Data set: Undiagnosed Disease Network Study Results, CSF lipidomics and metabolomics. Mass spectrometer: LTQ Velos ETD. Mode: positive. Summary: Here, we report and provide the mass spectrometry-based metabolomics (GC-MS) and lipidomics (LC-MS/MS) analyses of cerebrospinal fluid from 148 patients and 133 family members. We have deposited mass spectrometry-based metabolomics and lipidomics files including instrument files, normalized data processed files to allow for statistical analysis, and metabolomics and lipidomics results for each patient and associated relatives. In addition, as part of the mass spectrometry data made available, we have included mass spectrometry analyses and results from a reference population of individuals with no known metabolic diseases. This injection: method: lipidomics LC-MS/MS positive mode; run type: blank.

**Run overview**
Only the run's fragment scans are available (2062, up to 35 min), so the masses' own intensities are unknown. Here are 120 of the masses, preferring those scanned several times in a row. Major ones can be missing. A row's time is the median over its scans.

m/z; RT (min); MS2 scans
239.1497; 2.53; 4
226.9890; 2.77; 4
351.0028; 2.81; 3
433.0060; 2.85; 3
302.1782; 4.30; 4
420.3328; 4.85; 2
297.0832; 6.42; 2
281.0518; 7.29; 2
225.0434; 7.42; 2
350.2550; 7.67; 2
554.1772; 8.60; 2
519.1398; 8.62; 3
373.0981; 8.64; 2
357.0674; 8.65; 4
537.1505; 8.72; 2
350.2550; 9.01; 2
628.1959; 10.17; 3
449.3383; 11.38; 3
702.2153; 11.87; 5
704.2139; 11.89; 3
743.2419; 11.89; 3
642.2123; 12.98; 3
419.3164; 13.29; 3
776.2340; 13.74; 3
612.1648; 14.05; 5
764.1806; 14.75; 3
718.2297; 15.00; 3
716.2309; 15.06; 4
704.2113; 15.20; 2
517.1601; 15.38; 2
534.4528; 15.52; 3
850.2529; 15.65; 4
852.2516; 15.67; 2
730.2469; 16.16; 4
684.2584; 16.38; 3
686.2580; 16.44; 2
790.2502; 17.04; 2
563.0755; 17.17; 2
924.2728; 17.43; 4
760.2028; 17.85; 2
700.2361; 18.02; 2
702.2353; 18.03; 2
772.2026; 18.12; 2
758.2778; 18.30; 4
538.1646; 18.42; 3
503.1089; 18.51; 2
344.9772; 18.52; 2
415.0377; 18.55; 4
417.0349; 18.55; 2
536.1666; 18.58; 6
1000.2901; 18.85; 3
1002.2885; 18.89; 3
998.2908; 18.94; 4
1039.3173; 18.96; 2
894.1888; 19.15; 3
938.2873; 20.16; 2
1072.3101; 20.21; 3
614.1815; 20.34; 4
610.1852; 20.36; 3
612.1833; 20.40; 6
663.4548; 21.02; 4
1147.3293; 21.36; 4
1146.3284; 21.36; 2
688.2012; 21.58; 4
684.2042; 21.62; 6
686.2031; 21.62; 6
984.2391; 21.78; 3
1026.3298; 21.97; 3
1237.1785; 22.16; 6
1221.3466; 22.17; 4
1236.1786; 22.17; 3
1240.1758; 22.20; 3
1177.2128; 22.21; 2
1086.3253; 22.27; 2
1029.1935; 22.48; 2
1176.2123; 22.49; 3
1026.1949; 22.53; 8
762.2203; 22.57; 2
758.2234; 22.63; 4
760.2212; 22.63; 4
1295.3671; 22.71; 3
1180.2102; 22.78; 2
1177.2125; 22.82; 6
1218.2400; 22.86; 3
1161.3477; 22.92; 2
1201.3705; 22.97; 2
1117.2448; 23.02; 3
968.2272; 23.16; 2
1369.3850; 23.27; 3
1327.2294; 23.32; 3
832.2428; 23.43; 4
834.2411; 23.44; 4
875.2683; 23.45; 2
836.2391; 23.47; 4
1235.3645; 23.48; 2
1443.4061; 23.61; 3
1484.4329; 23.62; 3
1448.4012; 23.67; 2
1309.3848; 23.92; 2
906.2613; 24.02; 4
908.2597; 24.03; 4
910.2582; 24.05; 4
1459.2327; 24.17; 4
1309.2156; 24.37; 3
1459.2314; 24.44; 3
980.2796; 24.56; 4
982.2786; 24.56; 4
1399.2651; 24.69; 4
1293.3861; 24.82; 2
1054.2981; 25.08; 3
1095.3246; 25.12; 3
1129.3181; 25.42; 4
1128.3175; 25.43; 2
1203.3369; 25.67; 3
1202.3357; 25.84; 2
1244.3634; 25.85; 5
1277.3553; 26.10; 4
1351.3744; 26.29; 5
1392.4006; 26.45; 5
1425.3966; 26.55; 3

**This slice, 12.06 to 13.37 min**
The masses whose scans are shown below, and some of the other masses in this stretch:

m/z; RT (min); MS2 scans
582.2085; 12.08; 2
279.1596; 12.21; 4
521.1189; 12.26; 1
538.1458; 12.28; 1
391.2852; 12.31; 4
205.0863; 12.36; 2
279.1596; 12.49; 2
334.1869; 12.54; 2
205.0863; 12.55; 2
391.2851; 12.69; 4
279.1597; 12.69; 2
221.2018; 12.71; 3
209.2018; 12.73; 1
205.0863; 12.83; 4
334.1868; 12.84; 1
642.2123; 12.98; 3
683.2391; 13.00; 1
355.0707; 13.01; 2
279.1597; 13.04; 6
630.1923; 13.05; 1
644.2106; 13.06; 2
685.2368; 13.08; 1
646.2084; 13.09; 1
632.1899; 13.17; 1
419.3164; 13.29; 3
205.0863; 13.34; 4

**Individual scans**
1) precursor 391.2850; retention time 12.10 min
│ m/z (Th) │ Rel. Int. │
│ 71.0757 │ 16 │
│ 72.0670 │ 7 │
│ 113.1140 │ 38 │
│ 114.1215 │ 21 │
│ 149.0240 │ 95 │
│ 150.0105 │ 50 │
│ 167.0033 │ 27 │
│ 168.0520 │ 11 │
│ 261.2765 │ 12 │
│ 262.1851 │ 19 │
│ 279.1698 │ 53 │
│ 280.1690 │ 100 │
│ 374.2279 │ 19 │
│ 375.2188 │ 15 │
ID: Best ion formula, uncertain: C24H39O4+.

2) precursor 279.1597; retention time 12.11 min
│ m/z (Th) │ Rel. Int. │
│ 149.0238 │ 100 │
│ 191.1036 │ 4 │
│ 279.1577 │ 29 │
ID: [M+H]+ of C16H22O4; a weak lead is Dibutyl phthalate, CCCCOC(=O)c1ccccc1C(=O)OCCCC or something close to it. Confidence 0.50.
Fragment ions:
  m/z 149.0238 C8H5O3+
  m/z 279.1577 C16H23O4+ precursor

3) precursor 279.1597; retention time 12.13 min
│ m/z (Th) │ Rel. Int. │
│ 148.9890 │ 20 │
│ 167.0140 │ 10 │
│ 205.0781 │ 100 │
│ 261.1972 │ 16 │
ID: The ion is C16H23O4+. A better scan would help confirm this. Some main peaks are unassigned, so the spectrum may be mixed.

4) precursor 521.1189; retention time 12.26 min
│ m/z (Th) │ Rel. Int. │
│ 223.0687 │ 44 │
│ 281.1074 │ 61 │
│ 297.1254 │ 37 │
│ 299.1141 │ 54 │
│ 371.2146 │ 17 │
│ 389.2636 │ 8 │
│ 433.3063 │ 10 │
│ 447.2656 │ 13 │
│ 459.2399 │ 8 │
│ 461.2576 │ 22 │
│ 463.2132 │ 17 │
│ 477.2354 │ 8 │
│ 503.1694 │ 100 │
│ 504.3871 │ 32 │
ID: Likely siloxane background ion. A better scan would help confirm this. Confidence 0.93.

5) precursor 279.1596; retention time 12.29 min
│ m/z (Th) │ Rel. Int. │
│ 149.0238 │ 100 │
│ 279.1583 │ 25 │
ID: [M+H]+ of C16H22O4; a weak lead is Dibutyl phthalate, CCCCOC(=O)c1ccccc1C(=O)OCCCC or something close to it. Confidence 0.51. Likely class: Benzene and substituted derivatives.
Fragment ions:
  m/z 149.0238 C8H5O3+
  m/z 279.1583 C16H23O4+ precursor

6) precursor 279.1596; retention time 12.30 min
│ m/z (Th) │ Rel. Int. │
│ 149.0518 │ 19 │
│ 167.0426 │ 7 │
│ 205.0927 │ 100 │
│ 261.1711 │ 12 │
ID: Best ion formula, uncertain: C16H23O4+. Some main peaks are unassigned, so the spectrum may be mixed.

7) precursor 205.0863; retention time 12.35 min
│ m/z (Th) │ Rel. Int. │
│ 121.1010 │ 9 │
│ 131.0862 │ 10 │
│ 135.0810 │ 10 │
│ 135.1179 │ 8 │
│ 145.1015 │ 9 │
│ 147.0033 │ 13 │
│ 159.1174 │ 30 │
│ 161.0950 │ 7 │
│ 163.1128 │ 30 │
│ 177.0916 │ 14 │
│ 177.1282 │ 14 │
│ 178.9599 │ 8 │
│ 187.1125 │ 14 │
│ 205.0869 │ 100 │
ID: Best ion formula, uncertain: C12H13O3+. A better scan would help confirm this.

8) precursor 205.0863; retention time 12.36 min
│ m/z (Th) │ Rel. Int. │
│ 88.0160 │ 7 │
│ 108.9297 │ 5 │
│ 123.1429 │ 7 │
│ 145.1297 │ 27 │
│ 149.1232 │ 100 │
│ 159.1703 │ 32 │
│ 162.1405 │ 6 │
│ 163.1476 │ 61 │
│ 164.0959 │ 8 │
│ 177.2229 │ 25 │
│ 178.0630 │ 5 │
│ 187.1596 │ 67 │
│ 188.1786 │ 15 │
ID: Best ion formula, uncertain: C12H13O3+. A better scan would help confirm this. Some main peaks are unassigned, so the spectrum may be mixed.

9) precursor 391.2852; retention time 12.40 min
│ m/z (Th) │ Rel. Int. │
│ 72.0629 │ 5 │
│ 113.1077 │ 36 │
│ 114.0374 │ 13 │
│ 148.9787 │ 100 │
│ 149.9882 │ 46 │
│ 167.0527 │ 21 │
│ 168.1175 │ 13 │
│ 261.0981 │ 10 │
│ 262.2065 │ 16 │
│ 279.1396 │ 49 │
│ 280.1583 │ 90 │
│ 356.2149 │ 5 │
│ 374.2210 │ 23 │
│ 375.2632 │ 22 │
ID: Best ion formula, uncertain: C24H39O4+. A better scan would help confirm this. Some main peaks are unassigned, so the spectrum may be mixed.

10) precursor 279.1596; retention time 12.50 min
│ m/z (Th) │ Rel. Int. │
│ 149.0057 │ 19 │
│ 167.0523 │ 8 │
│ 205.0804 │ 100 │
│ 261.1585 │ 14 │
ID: The ion is C16H23O4+. A better scan would help confirm this. Some main peaks are unassigned, so the spectrum may be mixed.

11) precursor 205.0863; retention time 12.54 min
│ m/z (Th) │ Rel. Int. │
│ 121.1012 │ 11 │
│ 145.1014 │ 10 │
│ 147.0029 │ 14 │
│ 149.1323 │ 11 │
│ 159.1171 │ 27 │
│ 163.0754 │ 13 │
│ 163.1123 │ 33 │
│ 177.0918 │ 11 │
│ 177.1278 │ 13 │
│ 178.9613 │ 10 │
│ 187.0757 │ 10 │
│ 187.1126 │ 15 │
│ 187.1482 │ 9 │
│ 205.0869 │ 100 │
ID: Best ion formula, uncertain: C12H13O3+. A better scan would help confirm this.

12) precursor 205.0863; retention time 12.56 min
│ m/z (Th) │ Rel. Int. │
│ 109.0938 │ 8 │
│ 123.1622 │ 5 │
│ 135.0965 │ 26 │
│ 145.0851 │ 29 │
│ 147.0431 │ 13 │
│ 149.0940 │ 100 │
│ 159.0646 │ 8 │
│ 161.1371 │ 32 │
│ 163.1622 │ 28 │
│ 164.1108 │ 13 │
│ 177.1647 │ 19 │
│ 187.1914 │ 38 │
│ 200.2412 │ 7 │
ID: Best ion formula, uncertain: C12H13O3+. A better scan would help confirm this. Some main peaks are unassigned, so the spectrum may be mixed.

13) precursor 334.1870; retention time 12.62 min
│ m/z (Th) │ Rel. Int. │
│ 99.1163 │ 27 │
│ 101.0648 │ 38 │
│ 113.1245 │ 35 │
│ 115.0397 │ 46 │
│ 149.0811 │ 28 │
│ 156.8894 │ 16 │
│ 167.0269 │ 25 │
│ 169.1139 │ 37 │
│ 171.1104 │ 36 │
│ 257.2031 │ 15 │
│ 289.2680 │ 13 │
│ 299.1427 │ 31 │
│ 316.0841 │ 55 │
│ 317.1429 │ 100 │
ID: Low-mass fragments fit 99.1163 C7H15+. No confident formula. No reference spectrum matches.

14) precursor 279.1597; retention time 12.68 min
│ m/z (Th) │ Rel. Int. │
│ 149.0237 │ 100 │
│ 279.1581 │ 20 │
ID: [M+H]+ of C16H22O4; a weak lead is Dibutyl phthalate, CCCCOC(=O)c1ccccc1C(=O)OCCCC or something close to it. Confidence 0.51.
Fragment ions:
  m/z 149.0237 C8H5O3+
  m/z 279.1581 C16H23O4+ precursor

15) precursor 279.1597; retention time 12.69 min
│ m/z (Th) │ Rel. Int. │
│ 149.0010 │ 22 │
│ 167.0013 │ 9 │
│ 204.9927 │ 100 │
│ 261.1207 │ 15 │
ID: The ion is C16H23O4+. A better scan would help confirm this. Some main peaks are unassigned, so the spectrum may be mixed.

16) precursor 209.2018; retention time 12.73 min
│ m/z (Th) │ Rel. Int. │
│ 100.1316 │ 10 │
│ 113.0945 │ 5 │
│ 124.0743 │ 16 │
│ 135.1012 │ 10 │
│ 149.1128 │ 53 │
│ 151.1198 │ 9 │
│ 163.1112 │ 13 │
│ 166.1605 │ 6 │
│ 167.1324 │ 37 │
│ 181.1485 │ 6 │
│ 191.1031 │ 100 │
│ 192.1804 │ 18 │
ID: Low-mass fragments fit 166.1605 C11H20N+. No confident formula. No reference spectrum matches.

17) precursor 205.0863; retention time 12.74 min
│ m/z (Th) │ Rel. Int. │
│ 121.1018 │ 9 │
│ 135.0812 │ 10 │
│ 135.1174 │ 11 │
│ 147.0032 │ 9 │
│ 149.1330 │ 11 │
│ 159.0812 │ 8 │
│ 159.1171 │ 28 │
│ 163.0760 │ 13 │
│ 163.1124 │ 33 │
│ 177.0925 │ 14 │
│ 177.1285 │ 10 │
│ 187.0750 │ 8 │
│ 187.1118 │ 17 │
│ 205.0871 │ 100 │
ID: Best ion formula, uncertain: C12H13O3+. A better scan would help confirm this.

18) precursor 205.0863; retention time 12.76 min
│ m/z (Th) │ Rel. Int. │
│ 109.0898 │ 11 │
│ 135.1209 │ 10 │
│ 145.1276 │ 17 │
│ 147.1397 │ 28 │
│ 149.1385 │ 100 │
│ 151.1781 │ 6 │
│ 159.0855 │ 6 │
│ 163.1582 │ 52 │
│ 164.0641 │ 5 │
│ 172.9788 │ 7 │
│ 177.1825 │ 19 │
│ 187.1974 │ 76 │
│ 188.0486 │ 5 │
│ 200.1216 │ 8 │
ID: Best ion formula, uncertain: C12H13O3+. A better scan would help confirm this. Some main peaks are unassigned, so the spectrum may be mixed.

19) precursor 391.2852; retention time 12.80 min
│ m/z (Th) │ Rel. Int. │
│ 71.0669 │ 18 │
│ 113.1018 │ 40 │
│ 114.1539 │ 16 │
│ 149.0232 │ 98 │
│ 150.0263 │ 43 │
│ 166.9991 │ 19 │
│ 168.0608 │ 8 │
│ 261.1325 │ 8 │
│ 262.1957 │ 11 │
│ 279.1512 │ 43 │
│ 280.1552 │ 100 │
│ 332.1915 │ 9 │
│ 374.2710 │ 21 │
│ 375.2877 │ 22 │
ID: Best ion formula, uncertain: C24H39O4+. Some main peaks are unassigned, so the spectrum may be mixed.

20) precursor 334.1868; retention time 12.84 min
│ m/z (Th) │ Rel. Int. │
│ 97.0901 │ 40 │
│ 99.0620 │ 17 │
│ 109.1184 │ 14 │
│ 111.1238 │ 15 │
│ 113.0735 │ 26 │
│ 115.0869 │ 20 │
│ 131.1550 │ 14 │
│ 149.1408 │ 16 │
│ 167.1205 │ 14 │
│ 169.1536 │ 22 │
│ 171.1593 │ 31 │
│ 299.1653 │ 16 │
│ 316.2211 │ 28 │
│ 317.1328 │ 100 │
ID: Low-mass fragments fit 171.1593 C8H19N4+, 149.1408 C5H17N4O+, 131.1550 C7H19N2+, 115.0869 C5H11N2O+. No confident formula. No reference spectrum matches.

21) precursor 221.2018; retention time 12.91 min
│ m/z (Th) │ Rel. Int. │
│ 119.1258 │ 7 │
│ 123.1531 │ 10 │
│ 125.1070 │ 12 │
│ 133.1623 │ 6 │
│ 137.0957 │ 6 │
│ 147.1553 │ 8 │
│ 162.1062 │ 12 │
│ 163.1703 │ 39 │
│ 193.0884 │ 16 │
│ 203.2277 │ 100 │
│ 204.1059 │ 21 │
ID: Best ion formula, uncertain: C14H25N2+. A better scan would help confirm this.

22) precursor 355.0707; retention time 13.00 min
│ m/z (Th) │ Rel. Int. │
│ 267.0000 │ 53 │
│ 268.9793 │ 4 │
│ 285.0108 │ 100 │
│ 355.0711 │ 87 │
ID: Likely siloxane background ion. Confidence 0.95.

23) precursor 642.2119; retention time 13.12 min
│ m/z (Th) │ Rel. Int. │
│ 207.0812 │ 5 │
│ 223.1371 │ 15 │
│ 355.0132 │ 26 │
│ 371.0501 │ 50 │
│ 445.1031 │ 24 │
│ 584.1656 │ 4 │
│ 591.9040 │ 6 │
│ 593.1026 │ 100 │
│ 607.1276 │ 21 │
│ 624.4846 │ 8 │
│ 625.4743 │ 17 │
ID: Likely siloxane background ion. A better scan would help confirm this. Confidence 0.93.

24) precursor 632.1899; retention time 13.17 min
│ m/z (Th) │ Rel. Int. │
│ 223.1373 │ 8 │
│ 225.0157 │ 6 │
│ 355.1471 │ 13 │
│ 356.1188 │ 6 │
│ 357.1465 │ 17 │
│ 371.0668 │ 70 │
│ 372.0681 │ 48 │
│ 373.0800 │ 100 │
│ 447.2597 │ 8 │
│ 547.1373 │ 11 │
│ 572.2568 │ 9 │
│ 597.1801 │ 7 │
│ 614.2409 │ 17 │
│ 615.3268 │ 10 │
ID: Likely siloxane background ion. A better scan would help confirm this. Confidence 0.93.

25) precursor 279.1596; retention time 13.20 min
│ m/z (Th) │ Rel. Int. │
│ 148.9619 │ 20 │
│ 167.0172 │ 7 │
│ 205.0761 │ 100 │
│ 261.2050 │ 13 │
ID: The ion is C16H23O4+. A better scan would help confirm this. Some main peaks are unassigned, so the spectrum may be mixed.

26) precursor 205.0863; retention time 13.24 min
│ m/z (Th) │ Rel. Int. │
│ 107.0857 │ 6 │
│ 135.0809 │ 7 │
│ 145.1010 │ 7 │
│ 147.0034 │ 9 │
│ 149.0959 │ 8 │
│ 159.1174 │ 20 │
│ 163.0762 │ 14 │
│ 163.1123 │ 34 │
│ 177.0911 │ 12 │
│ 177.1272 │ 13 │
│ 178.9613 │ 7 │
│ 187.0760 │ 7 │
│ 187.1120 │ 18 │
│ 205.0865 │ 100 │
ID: Best ion formula, uncertain: C12H13O3+.

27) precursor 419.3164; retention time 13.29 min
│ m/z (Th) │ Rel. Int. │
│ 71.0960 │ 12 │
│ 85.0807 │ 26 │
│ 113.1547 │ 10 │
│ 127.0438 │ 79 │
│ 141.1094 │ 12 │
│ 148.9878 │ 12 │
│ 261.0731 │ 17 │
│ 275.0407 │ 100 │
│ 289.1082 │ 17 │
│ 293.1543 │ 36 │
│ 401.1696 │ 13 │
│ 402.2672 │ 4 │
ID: The ion is C26H43O4+. A better scan would help confirm this. Some main peaks are unassigned, so the spectrum may be mixed.

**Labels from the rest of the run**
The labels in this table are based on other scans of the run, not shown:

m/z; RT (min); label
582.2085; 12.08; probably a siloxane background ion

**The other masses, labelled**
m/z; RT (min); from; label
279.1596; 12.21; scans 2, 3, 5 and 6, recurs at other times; tentatively Dibutyl phthalate or an isomer, C16H22O4 [M+H]+, usually a lab contaminant (perhaps background, or a peak's tail)
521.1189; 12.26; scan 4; probably a siloxane background ion
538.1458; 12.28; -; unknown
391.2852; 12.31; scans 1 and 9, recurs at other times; tentatively C24H39O4+ (perhaps background, or a peak's tail)
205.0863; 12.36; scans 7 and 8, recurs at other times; tentatively C12H13O3+ (perhaps background, or a peak's tail)
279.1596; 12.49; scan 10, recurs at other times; probably C16H23O4+ (the spectrum may be mixed) (perhaps background, or a peak's tail)
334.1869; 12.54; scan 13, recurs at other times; unknown (perhaps background, or a peak's tail)
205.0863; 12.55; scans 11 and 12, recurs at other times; tentatively C12H13O3+ (perhaps background, or a peak's tail)
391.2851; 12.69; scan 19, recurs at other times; tentatively C24H39O4+ (the spectrum may be mixed) (perhaps background, or a peak's tail)
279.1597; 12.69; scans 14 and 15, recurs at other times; tentatively Dibutyl phthalate or an isomer, C16H22O4 [M+H]+, usually a lab contaminant (perhaps background, or a peak's tail)
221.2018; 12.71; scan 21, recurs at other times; tentatively C14H25N2+ (perhaps background, or a peak's tail)
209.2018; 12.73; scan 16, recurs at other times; unknown (perhaps background, or a peak's tail)
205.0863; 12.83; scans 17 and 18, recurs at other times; tentatively C12H13O3+ (perhaps background, or a peak's tail)
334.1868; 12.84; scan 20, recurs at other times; unknown (perhaps background, or a peak's tail)
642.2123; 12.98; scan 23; probably a siloxane background ion
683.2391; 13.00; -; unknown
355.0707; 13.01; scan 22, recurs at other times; probably a siloxane background ion (perhaps background, or a peak's tail)
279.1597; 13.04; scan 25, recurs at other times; probably C16H23O4+ (the spectrum may be mixed) (perhaps background, or a peak's tail)
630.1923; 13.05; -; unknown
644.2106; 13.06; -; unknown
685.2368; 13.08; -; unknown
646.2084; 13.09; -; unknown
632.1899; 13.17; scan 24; probably a siloxane background ion
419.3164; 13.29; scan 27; probably C26H43O4+ (the spectrum may be mixed)
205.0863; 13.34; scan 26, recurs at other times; tentatively C12H13O3+ (perhaps background, or a peak's tail)